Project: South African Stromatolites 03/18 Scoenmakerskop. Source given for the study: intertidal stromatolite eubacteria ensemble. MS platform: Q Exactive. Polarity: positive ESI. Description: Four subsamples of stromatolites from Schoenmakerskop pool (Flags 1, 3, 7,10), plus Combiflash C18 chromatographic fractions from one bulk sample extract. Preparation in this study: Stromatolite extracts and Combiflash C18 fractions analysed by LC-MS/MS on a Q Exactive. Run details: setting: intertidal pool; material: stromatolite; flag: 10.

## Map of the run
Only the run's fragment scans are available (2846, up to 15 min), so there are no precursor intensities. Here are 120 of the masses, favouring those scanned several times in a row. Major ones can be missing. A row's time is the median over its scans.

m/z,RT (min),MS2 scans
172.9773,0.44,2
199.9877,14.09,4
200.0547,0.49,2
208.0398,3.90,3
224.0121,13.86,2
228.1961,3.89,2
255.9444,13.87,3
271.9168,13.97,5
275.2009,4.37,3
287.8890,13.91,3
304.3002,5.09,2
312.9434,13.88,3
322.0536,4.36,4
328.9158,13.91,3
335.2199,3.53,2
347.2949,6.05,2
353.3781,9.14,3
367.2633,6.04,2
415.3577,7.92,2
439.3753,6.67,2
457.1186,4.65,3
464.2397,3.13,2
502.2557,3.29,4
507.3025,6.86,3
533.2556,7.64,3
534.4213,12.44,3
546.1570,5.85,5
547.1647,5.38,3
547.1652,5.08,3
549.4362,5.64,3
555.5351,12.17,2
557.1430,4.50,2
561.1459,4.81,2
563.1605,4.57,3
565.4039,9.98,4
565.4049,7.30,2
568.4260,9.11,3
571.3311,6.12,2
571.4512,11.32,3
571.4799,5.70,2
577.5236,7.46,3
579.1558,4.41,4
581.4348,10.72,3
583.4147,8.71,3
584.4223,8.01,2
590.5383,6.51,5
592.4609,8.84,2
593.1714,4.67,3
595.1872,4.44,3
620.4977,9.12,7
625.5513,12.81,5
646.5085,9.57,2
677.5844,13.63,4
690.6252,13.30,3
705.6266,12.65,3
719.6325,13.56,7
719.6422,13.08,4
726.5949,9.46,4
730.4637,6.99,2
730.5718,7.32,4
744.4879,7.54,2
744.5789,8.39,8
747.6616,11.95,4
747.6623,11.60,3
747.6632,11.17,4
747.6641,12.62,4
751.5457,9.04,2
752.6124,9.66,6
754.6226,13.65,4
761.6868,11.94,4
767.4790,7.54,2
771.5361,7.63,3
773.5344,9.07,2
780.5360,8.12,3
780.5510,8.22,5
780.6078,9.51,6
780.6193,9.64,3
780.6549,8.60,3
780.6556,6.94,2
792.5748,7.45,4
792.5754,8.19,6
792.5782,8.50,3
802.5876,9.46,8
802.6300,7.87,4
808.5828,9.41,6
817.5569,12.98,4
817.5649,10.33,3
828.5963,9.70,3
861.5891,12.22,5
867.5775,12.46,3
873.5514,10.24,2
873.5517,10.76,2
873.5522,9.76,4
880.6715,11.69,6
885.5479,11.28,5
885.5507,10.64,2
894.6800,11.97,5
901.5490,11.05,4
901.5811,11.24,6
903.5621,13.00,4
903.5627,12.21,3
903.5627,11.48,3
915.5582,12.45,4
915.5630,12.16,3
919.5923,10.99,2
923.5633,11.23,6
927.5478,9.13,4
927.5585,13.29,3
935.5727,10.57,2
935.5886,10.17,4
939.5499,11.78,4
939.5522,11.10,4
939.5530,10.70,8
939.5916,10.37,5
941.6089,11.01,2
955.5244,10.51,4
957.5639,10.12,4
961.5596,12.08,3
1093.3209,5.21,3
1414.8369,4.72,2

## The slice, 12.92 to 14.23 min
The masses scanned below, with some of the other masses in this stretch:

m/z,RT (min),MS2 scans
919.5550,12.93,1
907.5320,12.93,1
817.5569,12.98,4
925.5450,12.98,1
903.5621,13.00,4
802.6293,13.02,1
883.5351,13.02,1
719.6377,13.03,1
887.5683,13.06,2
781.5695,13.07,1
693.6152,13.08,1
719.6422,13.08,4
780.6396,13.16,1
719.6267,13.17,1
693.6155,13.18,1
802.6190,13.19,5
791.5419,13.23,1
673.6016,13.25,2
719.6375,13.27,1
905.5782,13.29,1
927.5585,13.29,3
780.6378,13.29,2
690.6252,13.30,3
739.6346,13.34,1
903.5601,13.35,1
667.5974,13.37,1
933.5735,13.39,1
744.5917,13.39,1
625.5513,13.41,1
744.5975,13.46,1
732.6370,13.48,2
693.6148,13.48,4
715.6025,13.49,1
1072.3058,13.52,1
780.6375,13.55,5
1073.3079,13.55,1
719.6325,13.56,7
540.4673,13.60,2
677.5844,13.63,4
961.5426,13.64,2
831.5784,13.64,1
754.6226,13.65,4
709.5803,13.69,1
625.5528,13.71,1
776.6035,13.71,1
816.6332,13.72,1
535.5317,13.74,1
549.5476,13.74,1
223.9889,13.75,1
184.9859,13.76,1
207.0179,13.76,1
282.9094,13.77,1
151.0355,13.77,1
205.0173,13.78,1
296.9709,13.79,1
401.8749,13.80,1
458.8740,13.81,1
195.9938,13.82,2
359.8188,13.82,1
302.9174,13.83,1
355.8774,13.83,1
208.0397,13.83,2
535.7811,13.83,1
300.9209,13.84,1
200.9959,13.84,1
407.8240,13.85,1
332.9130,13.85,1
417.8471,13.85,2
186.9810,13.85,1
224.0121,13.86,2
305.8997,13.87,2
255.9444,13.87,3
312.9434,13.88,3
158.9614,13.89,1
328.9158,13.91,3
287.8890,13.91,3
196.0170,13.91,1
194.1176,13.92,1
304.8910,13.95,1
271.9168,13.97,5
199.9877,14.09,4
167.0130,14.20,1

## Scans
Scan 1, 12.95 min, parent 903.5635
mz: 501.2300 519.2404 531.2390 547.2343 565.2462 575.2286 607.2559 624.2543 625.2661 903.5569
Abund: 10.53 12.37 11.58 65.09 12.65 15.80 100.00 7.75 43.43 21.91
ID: C55H75N4O7+; most likely C55H74N4O7 as [M+H]+. No structure assigned.
Structure candidates for C55H74N4O7 [M+H]+, most likely first:
  C=Cc1c(C)c2cc3nc(c4c5nc(cc6[nH]c(cc1[nH]2)c(C)c6CC)C(C)=C5C(=O)OC4(O)C(=O)OC)C(CCC(=O)OCC=C(C)CCCC(C)CCCC(C)CCCC(C)C)C3C, p=29%
  C=Cc1c(C)c2cc3nc(c4c5[nH]c(cc6nc(cc1[nH]2)C(CO)=C6CC)c(C)c5C(=O)C4(O)C(=O)OC)C(CCC(=O)OCC=C(C)CCCC(C)CCCC(C)CCCC(C)C)C3C (in silico), p=9%
  none of these, p=62%
Peak assignments:
  903.5569: C55H75N4O7+ (precursor)
  625.2661: C35H37N4O7+
  607.2559: C35H35N4O6+
  575.2286: C34H31N4O5+
  565.2462: C33H33N4O5+
  547.2343: C33H31N4O4+

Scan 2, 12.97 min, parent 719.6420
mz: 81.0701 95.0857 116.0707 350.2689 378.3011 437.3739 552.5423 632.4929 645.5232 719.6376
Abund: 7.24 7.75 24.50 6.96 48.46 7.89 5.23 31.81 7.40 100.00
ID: Small ions: 116.0707 C5H10NO2+, 95.0857 C7H11+, 81.0701 C6H9+. No confident formula. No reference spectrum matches.

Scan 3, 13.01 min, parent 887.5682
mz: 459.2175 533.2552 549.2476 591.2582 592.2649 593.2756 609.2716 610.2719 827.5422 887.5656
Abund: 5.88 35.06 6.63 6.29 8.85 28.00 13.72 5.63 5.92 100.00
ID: C55H75N4O6+; most likely C55H74N4O6 as [M+H]+. No structure assigned. Class: Tetrapyrroles and derivatives.
Peak assignments:
  887.5656: C55H75N4O6+ (precursor)
  609.2716: C35H37N4O6+
  593.2756: C35H37N4O5+
  591.2582: C35H35N4O5+
  533.2552: C33H33N4O3+

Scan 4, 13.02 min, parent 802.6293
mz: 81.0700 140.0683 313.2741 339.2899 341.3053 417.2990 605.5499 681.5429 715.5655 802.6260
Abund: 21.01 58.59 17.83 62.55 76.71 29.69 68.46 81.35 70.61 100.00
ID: Small ions: 81.0700 C6H9+. No confident formula. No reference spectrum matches.

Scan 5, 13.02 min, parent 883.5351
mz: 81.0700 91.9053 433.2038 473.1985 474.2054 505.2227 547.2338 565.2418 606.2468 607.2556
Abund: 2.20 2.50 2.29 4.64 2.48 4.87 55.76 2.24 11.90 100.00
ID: Ion formula probably C55H71N4O6+. Class: Tetrapyrroles and derivatives.
Structure candidates for C55H70N4O6 [M+H]+, most likely first:
  C=Cc1c(C)c2cc3nc(c4c5[nH]c(cc6nc(cc1[nH]2)C(C=O)=C6CC)c(C)c5C(=O)C4C(=O)OC)C(CCC(=O)OCC=C(C)CCCC(C)CCCC(C)CCC=C(C)C)C3C (in silico), p=8%
  C=CC1=C(C)C2=NC1=CC1=NC(=C(CC)C1=CO)C=C1N=C3C(=C1C)C(=O)C(C(=O)OC)C3=C1NC(=C2)C(C)C1CCC(=O)OCC=C(C)CCCC(C)CCCC1(C)CCC1C(C)C, p=6%
  C=CC1=C(C)C2=NC1=CC1=NC(=CC3=NC4=C(C5=NC(=C2)C(C)C5CCC(=O)OCC=C(C)CCCC(C)CCCC(C)CCC=C(C)C)C(O)(C(=O)OC)C(=O)C4=C3C)C(CC)=C1C (in silico), p=4%
  none of these, p=82%
Peak assignments:
  607.2556: C35H35N4O6+
  606.2468: C35H34N4O6+•
  547.2338: C33H31N4O4+
  505.2227: C31H29N4O3+

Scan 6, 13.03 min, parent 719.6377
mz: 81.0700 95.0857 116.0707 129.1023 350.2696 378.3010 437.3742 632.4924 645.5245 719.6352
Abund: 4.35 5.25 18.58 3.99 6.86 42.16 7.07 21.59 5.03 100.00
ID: Small ions: 129.1023 C6H13N2O+, 116.0707 C5H10NO2+, 95.0857 C7H11+, 81.0700 C6H9+. No confident formula. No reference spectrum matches.

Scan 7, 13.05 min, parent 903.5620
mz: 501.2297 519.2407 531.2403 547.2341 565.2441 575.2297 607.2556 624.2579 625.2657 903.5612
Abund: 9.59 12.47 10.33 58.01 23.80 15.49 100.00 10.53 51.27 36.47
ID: C55H75N4O7+; most likely C55H74N4O7 as [M+H]+. No structure assigned.
Structure candidates for C55H74N4O7 [M+H]+, most likely first:
  C=Cc1c(C)c2cc3nc(c4c5nc(cc6[nH]c(cc1[nH]2)c(C)c6CC)C(C)=C5C(=O)OC4(O)C(=O)OC)C(CCC(=O)OCC=C(C)CCCC(C)CCCC(C)CCCC(C)C)C3C, p=29%
  C=Cc1c(C)c2cc3nc(c4c5[nH]c(cc6nc(cc1[nH]2)C(CO)=C6CC)c(C)c5C(=O)C4(O)C(=O)OC)C(CCC(=O)OCC=C(C)CCCC(C)CCCC(C)CCCC(C)C)C3C (in silico), p=9%
  none of these, p=62%
Peak assignments:
  903.5612: C55H75N4O7+ (precursor)
  625.2657: C35H37N4O7+
  624.2579: C35H36N4O7+•
  607.2556: C35H35N4O6+
  575.2297: C34H31N4O5+
  565.2441: C33H33N4O5+
  547.2341: C33H31N4O4+

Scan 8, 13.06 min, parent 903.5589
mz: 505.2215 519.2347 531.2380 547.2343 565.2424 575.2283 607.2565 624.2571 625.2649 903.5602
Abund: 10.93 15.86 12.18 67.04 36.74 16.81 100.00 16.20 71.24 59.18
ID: C55H75N4O7+; most likely C55H74N4O7 as [M+H]+. No structure assigned.
Structure candidates for C55H74N4O7 [M+H]+, most likely first:
  C=Cc1c(C)c2cc3nc(c4c5nc(cc6[nH]c(cc1[nH]2)c(C)c6CC)C(C)=C5C(=O)OC4(O)C(=O)OC)C(CCC(=O)OCC=C(C)CCCC(C)CCCC(C)CCCC(C)C)C3C, p=29%
  C=Cc1c(C)c2cc3nc(c4c5[nH]c(cc6nc(cc1[nH]2)C(CO)=C6CC)c(C)c5C(=O)C4(O)C(=O)OC)C(CCC(=O)OCC=C(C)CCCC(C)CCCC(C)CCCC(C)C)C3C (in silico), p=9%
  none of these, p=62%
Peak assignments:
  903.5602: C55H75N4O7+ (precursor)
  625.2649: C35H37N4O7+
  624.2571: C35H36N4O7+•
  607.2565: C35H35N4O6+
  575.2283: C34H31N4O5+
  547.2343: C33H31N4O4+
  519.2347: C29H33N3O6+•
  505.2215: C30H33O7+

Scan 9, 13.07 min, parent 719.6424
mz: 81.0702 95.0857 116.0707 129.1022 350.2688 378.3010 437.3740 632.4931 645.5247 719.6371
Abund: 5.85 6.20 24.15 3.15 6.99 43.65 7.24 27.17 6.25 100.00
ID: Small ions: 129.1022 C6H13N2O+, 116.0707 C5H10NO2+, 95.0857 C7H11+, 81.0702 C6H9+. No confident formula. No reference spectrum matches.

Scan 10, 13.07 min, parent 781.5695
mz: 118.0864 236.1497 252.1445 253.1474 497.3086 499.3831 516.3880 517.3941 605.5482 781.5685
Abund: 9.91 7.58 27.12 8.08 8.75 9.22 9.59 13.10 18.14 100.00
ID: Small ions: 118.0864 C5H12NO2+. No confident formula. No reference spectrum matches.

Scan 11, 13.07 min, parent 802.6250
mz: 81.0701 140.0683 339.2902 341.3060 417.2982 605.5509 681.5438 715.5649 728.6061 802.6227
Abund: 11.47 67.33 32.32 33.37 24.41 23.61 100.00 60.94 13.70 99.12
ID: Small ions: 81.0701 C6H9+. No confident formula. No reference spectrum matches.

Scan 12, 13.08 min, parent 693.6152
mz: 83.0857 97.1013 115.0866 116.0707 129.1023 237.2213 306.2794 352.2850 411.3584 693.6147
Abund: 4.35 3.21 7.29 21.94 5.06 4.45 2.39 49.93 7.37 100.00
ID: C42H81N2O5+; most likely C42H80N2O5 as [M+H]+. No structure assigned. This scan alone may not settle the call.
Structure candidates for C42H80N2O5 [M+H]+, most likely first:
  CCCCCCCCC=CCCCCCCCC(=O)OC(CCCCCCCCCC)CCCCCCCC(=O)NC(CCCN)C(=O)O, p=4%
  CCCCCCCCCCCCCCCC(CC(=O)NC(CCCN)C(=O)O)OC(=O)CCCCCCCCCC1CC1CCCCCC, p=4%
  CCCCCCCCCC=CCCCCCCCC(=O)OC(CCCCCCCCC)CCCCCCCC(=O)NC(CCCN)C(=O)O, p=3%
  none of these, p=89%
Peak assignments:
  693.6147: C42H81N2O5+ (precursor)
  411.3584: C24H47N2O3+
  352.2850: C21H38NO3+
  306.2794: C20H36NO+
  237.2213: C16H29O+
  129.1023: C6H13N2O+
  116.0707: C5H10NO2+
  115.0866: C5H11N2O+
  97.1013: C7H13+
  83.0857: C6H11+

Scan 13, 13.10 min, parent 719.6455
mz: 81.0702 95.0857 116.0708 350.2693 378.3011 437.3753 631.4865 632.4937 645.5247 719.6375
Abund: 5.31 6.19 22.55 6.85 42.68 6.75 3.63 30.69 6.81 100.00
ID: Small ions: 116.0708 C5H10NO2+, 95.0857 C7H11+, 81.0702 C6H9+. No confident formula. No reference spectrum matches.

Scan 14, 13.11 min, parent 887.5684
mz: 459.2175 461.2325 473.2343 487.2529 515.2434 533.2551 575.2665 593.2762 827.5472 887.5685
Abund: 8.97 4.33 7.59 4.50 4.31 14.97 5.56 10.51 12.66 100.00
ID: Ion formula probably C55H75N4O6+.
Peak assignments:
  887.5685: C55H75N4O6+ (precursor)
  827.5472: C53H71N4O4+
  593.2762: C35H37N4O5+
  575.2665: C35H35N4O4+
  533.2551: C33H33N4O3+
  487.2529: C34H33NO2+•

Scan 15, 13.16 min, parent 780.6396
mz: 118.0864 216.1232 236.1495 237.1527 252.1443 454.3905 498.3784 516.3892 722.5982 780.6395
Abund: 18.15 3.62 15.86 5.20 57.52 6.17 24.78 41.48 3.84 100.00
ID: Ion formula probably C46H86NO8+.
Peak assignments:
  780.6395: C46H86NO8+ (precursor)
  516.3892: C28H54NO7+
  498.3784: C28H52NO6+
  454.3905: C27H52NO4+
  252.1443: C10H22NO6+
  236.1495: C10H22NO5+
  216.1232: C10H18NO4+
  118.0864: C5H12NO2+

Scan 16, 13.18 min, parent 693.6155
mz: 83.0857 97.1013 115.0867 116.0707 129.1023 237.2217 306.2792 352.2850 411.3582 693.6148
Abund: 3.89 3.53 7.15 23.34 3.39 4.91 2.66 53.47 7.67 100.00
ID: C42H81N2O5+; most likely C42H80N2O5 as [M+H]+. No structure assigned. This scan alone may not settle the call.
Structure candidates for C42H80N2O5 [M+H]+, most likely first:
  CCCCCCCCC=CCCCCCCCC(=O)OC(CCCCCCCCCC)CCCCCCCC(=O)NC(CCCN)C(=O)O, p=10%
  CCCCCCCCC=CCCCCCCCC(=O)OC(CCCCCCCCCCCCCCCC)CC(=O)NC(CCCN)C(=O)O (in silico), p=5%
  CCCCCCCCCCCCCCCC(CC(=O)NC(CCCN)C(=O)O)OC(=O)CCCCCCCCCC1CC1CCCCCC, p=3%
  none of these, p=82%
Peak assignments:
  693.6148: C42H81N2O5+ (precursor)
  411.3582: C24H47N2O3+
  352.2850: C21H38NO3+
  306.2792: C20H36NO+
  237.2217: C16H29O+
  129.1023: C6H13N2O+
  116.0707: C5H10NO2+
  115.0867: C5H11N2O+
  97.1013: C7H13+
  83.0857: C6H11+

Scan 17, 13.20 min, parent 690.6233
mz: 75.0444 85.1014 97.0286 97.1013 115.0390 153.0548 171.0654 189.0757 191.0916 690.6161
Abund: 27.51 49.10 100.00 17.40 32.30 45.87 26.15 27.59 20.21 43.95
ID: Small ions: 153.0548 C8H9O3+, 115.0390 C5H7O3+, 97.1013 C7H13+, 97.0286 C5H5O2+, 85.1014 C6H13+, 75.0444 C3H7O2+. No confident formula. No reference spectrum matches.

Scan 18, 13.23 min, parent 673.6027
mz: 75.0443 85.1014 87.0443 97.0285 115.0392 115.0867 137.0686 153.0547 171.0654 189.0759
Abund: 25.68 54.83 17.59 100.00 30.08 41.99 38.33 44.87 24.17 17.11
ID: Small ions: 153.0547 C8H9O3+, 115.0867 C5H11N2O+, 115.0392 C5H7O3+, 97.0285 C5H5O2+, 87.0443 C4H7O2+, 85.1014 C6H13+, 75.0443 C3H7O2+. No confident formula. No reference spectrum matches.

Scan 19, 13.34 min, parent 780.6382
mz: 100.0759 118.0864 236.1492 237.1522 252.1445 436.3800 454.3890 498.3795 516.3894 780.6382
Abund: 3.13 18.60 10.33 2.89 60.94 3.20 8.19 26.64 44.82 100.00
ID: Ion formula probably C46H86NO8+.
Peak assignments:
  780.6382: C46H86NO8+ (precursor)
  516.3894: C28H54NO7+
  498.3795: C28H52NO6+
  454.3890: C27H52NO4+
  436.3800: C27H50NO3+
  252.1445: C10H22NO6+
  236.1492: C10H22NO5+
  118.0864: C5H12NO2+
  100.0759: C5H10NO+

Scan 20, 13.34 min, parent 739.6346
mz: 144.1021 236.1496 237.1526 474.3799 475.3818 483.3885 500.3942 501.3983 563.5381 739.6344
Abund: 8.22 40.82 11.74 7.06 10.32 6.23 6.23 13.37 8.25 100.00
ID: Small ions: 144.1021 C7H14NO2+. No confident formula. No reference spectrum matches.

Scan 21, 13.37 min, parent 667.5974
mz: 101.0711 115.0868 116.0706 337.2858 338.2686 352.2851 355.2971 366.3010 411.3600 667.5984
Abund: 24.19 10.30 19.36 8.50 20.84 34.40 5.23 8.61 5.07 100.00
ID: Ion formula probably C40H79N2O5+.
Peak assignments:
  667.5984: C40H79N2O5+ (precursor)
  411.3600: C24H47N2O3+
  366.3010: C22H40NO3+
  355.2971: C20H39N2O3+
  352.2851: C21H38NO3+
  338.2686: C20H36NO3+
  337.2858: C20H37N2O2+
  116.0706: C5H10NO2+
  115.0868: C5H11N2O+
  101.0711: C4H9N2O+

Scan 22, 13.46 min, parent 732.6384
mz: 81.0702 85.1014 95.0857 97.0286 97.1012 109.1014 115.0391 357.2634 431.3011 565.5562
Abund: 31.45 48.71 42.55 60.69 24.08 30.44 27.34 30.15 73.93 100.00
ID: Small ions: 115.0391 C5H7O3+, 109.1014 C8H13+, 97.1012 C7H13+, 97.0286 C5H5O2+, 95.0857 C7H11+, 85.1014 C6H13+, 81.0702 C6H9+. Ranked ion formulas (unconfirmed): C42H86NO8+ 0.32. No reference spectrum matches.

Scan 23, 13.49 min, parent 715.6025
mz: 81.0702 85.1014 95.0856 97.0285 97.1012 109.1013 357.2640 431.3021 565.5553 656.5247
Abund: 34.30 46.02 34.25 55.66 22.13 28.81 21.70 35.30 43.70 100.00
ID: Small ions: 109.1013 C8H13+, 97.1012 C7H13+, 97.0285 C5H5O2+, 95.0856 C7H11+, 85.1014 C6H13+, 81.0702 C6H9+. No confident formula. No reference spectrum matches.

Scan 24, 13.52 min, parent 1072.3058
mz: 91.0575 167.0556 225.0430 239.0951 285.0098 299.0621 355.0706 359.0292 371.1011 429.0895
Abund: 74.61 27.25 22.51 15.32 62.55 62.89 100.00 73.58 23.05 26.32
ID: Reads as siloxane background ion.

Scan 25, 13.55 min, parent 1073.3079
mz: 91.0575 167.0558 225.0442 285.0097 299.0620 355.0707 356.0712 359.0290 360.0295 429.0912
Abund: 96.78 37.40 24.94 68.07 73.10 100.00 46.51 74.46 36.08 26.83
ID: Reads as siloxane background ion.

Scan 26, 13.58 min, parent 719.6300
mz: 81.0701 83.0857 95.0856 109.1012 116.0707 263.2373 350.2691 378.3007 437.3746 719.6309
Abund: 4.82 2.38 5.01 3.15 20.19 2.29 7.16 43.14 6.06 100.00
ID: Ion formula probably C44H83N2O5+.
Peak assignments:
  719.6309: C44H83N2O5+ (precursor)
  437.3746: C26H49N2O3+
  378.3007: C23H40NO3+
  350.2691: C21H36NO3+
  263.2373: C18H31O+
  116.0707: C5H10NO2+
  109.1012: C8H13+
  95.0856: C7H11+
  83.0857: C6H11+
  81.0701: C6H9+

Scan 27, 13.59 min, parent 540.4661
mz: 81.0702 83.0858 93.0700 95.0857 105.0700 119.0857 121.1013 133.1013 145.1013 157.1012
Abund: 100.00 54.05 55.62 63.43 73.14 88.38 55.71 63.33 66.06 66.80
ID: Small ions: 157.1012 C12H13+, 145.1013 C11H13+, 133.1013 C10H13+, 121.1013 C9H13+, 119.0857 C9H11+, 105.0700 C8H9+, 95.0857 C7H11+, 93.0700 C7H9+, 83.0858 C6H11+, 81.0702 C6H9+. No confident formula. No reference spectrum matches.

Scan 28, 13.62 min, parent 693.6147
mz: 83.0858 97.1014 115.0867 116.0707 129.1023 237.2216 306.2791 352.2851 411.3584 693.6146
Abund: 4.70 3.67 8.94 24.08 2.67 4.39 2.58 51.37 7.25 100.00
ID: C42H81N2O5+; most likely C42H80N2O5 as [M+H]+. No structure assigned. This scan alone may not settle the call.
Structure candidates for C42H80N2O5 [M+H]+, most likely first:
  CCCCCCCCC=CCCCCCCCC(=O)OC(CCCCCCCCCC)CCCCCCCC(=O)NC(CCCN)C(=O)O, p=12%
  CCCCCCCCC=CCCCCCCCC(=O)OC(CCCCCCCCCCCCCCCC)CC(=O)NC(CCCN)C(=O)O (in silico), p=5%
  CCCCCCCCCCCCCCCC(CC(=O)NC(CCCN)C(=O)O)OC(=O)CCCCCCCCCC1CC1CCCCCC, p=4%
  none of these, p=79%
Peak assignments:
  693.6146: C42H81N2O5+ (precursor)
  411.3584: C24H47N2O3+
  352.2851: C21H38NO3+
  306.2791: C20H36NO+
  237.2216: C16H29O+
  129.1023: C6H13N2O+
  116.0707: C5H10NO2+
  115.0867: C5H11N2O+
  97.1014: C7H13+
  83.0858: C6H11+

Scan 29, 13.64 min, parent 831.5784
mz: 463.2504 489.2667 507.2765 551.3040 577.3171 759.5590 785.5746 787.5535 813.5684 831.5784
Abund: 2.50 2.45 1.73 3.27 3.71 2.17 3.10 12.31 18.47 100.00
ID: Losses from the precursor: H2O to 813.5684, CH2O2 to 785.5746. No confident formula. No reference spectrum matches.

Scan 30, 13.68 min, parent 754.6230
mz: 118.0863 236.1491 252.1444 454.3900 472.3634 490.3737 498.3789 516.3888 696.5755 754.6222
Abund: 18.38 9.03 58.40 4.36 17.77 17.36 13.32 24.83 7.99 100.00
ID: Small ions: 118.0863 C5H12NO2+. Ranked ion formulas (unconfirmed): C44H84NO8+ 0.28. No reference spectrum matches.

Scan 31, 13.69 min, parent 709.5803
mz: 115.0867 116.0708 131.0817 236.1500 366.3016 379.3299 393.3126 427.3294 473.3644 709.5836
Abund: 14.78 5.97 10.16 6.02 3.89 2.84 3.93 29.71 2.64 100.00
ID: Small ions: 131.0817 C5H11N2O2+, 116.0708 C5H10NO2+, 115.0867 C5H11N2O+. No confident formula. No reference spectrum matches.

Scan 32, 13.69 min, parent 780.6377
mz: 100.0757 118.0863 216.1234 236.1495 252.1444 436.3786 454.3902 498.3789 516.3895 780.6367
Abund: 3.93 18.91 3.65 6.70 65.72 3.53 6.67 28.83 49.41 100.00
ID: Ion formula probably C46H86NO8+.
Peak assignments:
  780.6367: C46H86NO8+ (precursor)
  516.3895: C28H54NO7+
  498.3789: C28H52NO6+
  454.3902: C27H52NO4+
  436.3786: C27H50NO3+
  252.1444: C10H22NO6+
  236.1495: C10H22NO5+
  216.1234: C10H18NO4+
  118.0863: C5H12NO2+
  100.0757: C5H10NO+

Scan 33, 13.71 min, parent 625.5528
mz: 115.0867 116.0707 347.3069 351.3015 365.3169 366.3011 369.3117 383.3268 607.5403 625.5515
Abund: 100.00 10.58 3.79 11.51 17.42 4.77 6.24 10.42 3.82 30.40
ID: C37H73N2O5+; most likely C37H72N2O5 as [M+H]+. No structure assigned. Class: Carboxylic acids and derivatives.
Structure candidates for C37H72N2O5 [M+H]+, most likely first:
  Ornithine-containing lipid, CC(C)CCCCCCCCCCCC(=O)OC(CCCCCCCCCCCC(C)C)CC(=O)NC(CCCN)C(=O)O, p=14%
  CCCCCCCCCCCCCCCC(=O)OC(CCCCCCCC)CCCCCCC(=O)NC(CCCN)C(=O)O, p=4%
  none of these, p=82%
Peak assignments:
  625.5515: C37H73N2O5+ (precursor)
  383.3268: C22H43N2O3+
  369.3117: C21H41N2O3+
  366.3011: C22H40NO3+
  365.3169: C22H41N2O2+
  351.3015: C21H39N2O2+
  116.0707: C5H10NO2+
  115.0867: C5H11N2O+

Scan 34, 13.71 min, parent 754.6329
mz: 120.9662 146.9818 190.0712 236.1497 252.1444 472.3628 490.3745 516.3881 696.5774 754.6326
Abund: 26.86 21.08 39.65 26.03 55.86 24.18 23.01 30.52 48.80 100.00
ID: No confident formula. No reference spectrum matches.

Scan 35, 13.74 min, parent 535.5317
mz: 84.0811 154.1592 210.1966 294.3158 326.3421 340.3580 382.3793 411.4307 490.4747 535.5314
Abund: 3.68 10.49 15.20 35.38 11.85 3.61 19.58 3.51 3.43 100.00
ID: Small ions: 154.1592 C10H20N+, 84.0811 C5H10N+. Ranked ion formulas (unconfirmed): C33H67N4O+ 0.19. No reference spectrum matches.

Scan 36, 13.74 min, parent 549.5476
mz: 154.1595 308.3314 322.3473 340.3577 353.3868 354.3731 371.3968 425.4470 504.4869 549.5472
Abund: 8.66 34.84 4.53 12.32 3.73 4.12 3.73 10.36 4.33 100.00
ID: Small ions: 154.1595 C10H20N+. Ranked ion formulas (unconfirmed): C34H69N4O+ 0.09. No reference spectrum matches.

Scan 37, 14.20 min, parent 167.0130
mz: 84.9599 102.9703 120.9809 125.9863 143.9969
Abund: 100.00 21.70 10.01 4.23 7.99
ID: Reads as inorganic or metal-containing ion.

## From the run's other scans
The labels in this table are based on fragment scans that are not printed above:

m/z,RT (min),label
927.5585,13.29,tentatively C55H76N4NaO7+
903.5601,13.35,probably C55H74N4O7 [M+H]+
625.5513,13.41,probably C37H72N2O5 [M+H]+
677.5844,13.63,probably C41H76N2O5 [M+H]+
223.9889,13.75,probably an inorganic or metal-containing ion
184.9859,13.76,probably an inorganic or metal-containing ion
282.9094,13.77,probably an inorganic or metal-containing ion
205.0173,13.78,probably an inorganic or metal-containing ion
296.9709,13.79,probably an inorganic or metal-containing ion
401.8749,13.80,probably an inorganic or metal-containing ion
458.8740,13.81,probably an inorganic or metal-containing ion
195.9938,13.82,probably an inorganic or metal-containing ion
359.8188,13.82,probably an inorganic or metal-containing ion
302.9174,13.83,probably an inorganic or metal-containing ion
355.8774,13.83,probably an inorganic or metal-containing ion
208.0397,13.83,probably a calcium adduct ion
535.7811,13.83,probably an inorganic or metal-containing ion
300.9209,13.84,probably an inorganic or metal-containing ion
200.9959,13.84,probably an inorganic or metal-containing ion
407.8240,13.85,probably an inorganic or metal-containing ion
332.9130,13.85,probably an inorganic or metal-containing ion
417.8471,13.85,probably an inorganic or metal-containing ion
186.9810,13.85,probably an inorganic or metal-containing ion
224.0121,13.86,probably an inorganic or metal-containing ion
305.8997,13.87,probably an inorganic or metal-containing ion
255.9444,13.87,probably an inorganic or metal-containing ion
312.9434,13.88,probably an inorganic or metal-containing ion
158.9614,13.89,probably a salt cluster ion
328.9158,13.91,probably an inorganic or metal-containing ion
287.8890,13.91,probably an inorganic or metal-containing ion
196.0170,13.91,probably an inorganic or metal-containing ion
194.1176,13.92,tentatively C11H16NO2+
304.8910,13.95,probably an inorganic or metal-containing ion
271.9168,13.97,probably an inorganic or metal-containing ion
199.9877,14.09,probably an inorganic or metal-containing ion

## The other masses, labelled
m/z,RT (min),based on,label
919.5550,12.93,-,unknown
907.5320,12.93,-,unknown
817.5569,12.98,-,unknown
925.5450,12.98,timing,probably [M+Na]+ of the molecule that gives 903.5621 (C55H74N4O7)
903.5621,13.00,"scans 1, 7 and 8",probably C55H74N4O7 [M+H]+
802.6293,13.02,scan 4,unknown
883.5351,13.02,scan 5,tentatively C55H71N4O6+
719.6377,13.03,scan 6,unknown
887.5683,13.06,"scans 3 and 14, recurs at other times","probably C55H74N4O6 [M+H]+ (perhaps background, or a peak's tail)"
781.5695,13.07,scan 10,unknown
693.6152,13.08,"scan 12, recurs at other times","probably C42H80N2O5 [M+H]+ (perhaps background, or a peak's tail)"
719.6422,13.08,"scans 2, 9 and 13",unknown
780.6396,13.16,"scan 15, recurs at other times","tentatively C46H86NO8+ (perhaps background, or a peak's tail)"
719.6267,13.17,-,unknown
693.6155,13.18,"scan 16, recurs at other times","probably C42H80N2O5 [M+H]+ (perhaps background, or a peak's tail)"
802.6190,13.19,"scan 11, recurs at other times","unknown (perhaps background, or a peak's tail)"
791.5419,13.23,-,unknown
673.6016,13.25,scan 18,unknown
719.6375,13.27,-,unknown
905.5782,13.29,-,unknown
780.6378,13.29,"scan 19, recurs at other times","tentatively C46H86NO8+ (perhaps background, or a peak's tail)"
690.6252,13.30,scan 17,unknown
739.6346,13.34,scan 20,unknown
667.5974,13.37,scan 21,tentatively C40H79N2O5+
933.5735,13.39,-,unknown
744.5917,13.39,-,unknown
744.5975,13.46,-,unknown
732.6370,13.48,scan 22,unknown
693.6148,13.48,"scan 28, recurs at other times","probably C42H80N2O5 [M+H]+ (perhaps background, or a peak's tail)"
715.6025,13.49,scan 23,unknown
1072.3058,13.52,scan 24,probably a siloxane background ion
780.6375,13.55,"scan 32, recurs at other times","tentatively C46H86NO8+ (perhaps background, or a peak's tail)"
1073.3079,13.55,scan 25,probably a siloxane background ion
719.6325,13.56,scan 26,tentatively C44H83N2O5+
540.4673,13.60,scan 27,unknown
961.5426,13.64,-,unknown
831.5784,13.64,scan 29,unknown
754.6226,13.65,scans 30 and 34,unknown
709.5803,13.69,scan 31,unknown
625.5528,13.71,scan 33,probably C37H72N2O5 [M+H]+
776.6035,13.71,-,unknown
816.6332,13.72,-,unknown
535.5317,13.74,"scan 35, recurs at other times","unknown (perhaps background, or a peak's tail)"
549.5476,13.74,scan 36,unknown
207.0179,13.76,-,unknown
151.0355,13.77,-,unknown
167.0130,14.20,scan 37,probably an inorganic or metal-containing ion

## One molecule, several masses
- At 13.00 min, 2 masses probably come from one molecule, C55H74N4O7: 903.5621 [M+H]+ and 925.5450 [M+Na]+.